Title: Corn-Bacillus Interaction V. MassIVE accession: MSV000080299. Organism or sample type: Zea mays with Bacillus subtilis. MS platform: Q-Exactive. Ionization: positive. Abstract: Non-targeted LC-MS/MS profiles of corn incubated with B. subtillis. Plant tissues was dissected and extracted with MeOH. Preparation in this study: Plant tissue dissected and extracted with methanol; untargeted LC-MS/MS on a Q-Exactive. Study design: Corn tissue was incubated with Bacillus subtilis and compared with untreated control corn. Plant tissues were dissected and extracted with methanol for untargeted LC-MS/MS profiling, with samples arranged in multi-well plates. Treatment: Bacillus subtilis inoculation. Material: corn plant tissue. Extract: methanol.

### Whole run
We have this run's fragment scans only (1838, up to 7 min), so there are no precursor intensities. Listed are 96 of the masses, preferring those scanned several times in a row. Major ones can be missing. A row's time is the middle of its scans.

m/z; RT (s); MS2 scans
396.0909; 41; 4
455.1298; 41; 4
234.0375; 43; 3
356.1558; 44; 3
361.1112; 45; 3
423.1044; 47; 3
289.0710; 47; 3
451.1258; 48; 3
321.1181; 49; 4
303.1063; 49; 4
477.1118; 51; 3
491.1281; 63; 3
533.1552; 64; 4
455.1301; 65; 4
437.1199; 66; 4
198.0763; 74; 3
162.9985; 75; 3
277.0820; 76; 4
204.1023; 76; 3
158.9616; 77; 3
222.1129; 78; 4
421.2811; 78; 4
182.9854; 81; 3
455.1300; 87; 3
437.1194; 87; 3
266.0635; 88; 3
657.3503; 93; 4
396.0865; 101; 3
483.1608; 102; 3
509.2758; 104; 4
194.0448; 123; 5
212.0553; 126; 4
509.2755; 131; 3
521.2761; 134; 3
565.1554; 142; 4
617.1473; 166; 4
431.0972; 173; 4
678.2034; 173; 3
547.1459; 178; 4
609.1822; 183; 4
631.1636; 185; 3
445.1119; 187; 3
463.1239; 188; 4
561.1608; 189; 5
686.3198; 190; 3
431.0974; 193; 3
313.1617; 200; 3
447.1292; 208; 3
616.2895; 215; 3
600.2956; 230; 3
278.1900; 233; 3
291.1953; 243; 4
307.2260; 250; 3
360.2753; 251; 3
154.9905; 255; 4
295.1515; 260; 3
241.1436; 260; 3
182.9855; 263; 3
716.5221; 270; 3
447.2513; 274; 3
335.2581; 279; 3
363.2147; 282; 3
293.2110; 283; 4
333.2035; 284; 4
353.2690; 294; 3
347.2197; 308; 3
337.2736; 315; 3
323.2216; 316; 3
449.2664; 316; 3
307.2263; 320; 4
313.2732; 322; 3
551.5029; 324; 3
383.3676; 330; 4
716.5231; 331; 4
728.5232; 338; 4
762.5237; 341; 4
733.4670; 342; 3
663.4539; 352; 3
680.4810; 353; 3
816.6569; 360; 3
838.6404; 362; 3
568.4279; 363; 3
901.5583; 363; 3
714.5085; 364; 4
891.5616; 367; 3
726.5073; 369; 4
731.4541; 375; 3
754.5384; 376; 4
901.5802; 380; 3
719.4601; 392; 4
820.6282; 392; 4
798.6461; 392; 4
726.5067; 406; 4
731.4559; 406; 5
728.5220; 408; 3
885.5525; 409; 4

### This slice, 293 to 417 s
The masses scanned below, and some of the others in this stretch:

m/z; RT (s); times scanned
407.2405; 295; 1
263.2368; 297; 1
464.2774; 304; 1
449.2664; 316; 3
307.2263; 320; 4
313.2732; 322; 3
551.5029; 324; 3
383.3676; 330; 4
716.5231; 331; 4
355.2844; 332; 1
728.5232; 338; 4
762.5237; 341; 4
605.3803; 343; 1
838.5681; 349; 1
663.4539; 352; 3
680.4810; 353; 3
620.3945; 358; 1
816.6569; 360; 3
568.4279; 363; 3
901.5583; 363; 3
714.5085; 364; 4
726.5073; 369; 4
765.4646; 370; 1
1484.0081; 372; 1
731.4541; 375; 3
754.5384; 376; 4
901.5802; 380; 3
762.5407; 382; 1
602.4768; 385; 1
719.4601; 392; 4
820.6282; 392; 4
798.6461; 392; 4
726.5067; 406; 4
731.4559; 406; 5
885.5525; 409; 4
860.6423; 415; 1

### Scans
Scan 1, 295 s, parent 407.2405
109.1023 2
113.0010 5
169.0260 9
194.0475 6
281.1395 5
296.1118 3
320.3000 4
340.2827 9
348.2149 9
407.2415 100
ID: Best ion formula, uncertain: C21H36NaO6+. A better scan would help confirm this.

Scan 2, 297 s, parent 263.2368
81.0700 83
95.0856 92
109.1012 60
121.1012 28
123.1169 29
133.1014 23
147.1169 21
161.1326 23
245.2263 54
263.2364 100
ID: The ion is C18H31O+. Confidence 1.00. Class: Fatty Acyls.
Peak assignments:
- m/z 263.2364 precursor
- m/z 245.2263 C18H29+ loss of H2O
- m/z 161.1326 C12H17+
- m/z 147.1169 C11H15+
- m/z 133.1014 C10H13+
- m/z 123.1169 C9H15+
- m/z 121.1012 C9H13+
- m/z 109.1012 C8H13+
- m/z 95.0856 C7H11+
- m/z 81.0700 C6H9+

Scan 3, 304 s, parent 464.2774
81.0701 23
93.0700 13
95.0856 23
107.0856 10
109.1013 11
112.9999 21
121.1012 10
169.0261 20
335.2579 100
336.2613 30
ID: Likely formula C22H39O7P ([M+NH4]+, ion C22H43NO7P+). Confidence 0.98. Class: Glycerophospholipids.
Peak assignments:
- m/z 335.2579 C21H35O3+
- m/z 169.0261 C4H10O5P+
- m/z 121.1012 C9H13+
- m/z 112.9999 CH6O4P+
- m/z 109.1013 C8H13+
- m/z 107.0856 C8H11+
- m/z 95.0856 C7H11+
- m/z 93.0700 C7H9+
- m/z 81.0701 C6H9+
Chance of each structure for C22H39O7P [M+NH4]+:
- CCC=CCC=CCC=CCCCCCCCC(=O)OCC(O)COP(=O)(O)OC (in silico) 0.16
- CCC=CCC=CCC=CCCCCCCCC(=O)OC(CO)COP(=O)(O)OC (in silico) 0.03
- something else 0.81

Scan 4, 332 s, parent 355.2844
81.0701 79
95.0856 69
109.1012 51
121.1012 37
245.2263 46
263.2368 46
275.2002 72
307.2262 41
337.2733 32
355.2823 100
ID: [M+H]+ of C21H38O4. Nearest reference: MG 18:2; the fit is partial. Belongs to monoacylglycerol.
Peak assignments:
- m/z 355.2823 precursor
- m/z 337.2733 C21H37O3+ loss of H2O
- m/z 263.2368 C18H31O+ loss of C3H8O3
- m/z 245.2263 C18H29+
- m/z 121.1012 C9H13+
- m/z 109.1012 C8H13+
- m/z 95.0856 C7H11+
- m/z 81.0701 C6H9+

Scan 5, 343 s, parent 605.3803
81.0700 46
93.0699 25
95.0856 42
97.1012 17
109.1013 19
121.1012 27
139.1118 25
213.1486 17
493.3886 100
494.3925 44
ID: Fragments with one fitting formula: 139.1118 C9H15O+, 121.1012 C9H13+, 109.1013 C8H13+, 97.1012 C7H13+, 95.0856 C7H11+, 93.0699 C7H9+, 81.0700 C6H9+. No confident formula. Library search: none.

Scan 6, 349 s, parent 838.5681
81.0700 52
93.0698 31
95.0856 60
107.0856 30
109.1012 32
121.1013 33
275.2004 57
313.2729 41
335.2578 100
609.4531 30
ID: Fragments with one fitting formula: 121.1013 C9H13+, 109.1012 C8H13+, 107.0856 C8H11+, 95.0856 C7H11+, 93.0698 C7H9+, 81.0700 C6H9+. No confident formula. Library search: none.

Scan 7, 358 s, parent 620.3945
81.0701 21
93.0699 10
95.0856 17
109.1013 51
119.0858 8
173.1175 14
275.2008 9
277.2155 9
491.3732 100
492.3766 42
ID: Tentative formulas, best first: C38H54NO6+, score 0.73. Under C38H54NO6+: peaks explained: 277.2155 C18H29O2+, 275.2008 C18H27O2+, 173.1175 C9H17O3+, 119.0858 C9H11+, 109.1013 C8H13+, 95.0856 C7H11+, 93.0699 C7H9+, 81.0701 C6H9+. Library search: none.

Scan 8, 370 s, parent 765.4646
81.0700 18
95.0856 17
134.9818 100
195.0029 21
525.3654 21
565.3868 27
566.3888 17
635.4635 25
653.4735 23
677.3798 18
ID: Fragments with one fitting formula: 95.0856 C7H11+, 81.0700 C6H9+. No confident formula. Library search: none.

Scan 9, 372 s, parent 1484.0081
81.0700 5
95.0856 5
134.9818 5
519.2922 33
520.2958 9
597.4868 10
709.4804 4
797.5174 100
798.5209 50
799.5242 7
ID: Fragments with one fitting formula: 95.0856 C7H11+, 81.0700 C6H9+. No confident formula. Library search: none.

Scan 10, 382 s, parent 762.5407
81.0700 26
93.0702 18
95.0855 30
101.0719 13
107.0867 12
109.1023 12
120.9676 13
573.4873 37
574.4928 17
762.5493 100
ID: Fragments with one fitting formula: 95.0855 C7H11+, 93.0702 C7H9+, 81.0700 C6H9+. No confident formula. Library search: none.

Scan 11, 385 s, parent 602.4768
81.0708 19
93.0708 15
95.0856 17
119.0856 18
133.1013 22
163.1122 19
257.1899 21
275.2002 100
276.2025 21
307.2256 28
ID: Fragments with one fitting formula: 163.1122 C11H15O+, 133.1013 C10H13+, 119.0856 C9H11+, 95.0856 C7H11+. No confident formula. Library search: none.

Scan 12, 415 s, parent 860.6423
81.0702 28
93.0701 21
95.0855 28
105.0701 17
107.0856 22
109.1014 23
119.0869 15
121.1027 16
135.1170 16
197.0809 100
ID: Fragments with one fitting formula: 135.1170 C10H15+, 109.1014 C8H13+, 107.0856 C8H11+, 105.0701 C8H9+, 95.0855 C7H11+, 93.0701 C7H9+, 81.0702 C6H9+. No confident formula. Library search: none.

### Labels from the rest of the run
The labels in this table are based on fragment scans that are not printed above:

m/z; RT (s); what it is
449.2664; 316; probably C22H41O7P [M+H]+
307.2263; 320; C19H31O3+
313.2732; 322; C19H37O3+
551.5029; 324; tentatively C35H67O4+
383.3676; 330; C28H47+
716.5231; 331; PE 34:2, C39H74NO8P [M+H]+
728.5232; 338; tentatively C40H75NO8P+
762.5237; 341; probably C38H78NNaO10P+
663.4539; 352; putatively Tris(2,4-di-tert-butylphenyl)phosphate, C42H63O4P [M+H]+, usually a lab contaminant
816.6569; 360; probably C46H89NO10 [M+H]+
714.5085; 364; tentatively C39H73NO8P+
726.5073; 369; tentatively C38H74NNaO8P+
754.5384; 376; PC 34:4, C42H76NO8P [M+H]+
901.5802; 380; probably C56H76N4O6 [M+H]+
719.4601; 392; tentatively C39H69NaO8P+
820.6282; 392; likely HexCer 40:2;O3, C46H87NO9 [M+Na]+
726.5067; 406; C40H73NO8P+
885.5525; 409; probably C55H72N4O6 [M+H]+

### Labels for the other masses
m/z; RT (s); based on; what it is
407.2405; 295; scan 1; tentatively C21H36NaO6+
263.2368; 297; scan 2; C18H31O+
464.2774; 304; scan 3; probably C22H39O7P [M+NH4]+
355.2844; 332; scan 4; tentatively MG 18:2 or an isomer, C21H38O4 [M+H]+
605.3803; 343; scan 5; unknown
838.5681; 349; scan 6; unknown
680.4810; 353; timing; probably [M+NH4]+ of the molecule that gives 663.4539 (putatively Tris(2,4-di-tert-butylphenyl)phosphate), usually a lab contaminant
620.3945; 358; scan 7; unknown
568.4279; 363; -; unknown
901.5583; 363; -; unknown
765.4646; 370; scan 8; unknown
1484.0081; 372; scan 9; unknown
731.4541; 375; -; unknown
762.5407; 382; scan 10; unknown
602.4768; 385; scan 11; unknown
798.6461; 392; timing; probably [M+H]+ of the molecule that gives 820.6282 (likely HexCer 40:2;O3)
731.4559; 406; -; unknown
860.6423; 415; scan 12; unknown

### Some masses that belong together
- At 352 s, 2 masses probably come from one molecule, putatively Tris(2,4-di-tert-butylphenyl)phosphate (C42H63O4P), usually a lab contaminant: 663.4539 [M+H]+ and 680.4810 [M+NH4]+.
- At 392 s, 2 masses probably come from one molecule, likely HexCer 40:2;O3 (C46H87NO9): 820.6282 [M+Na]+ and 798.6461 [M+H]+.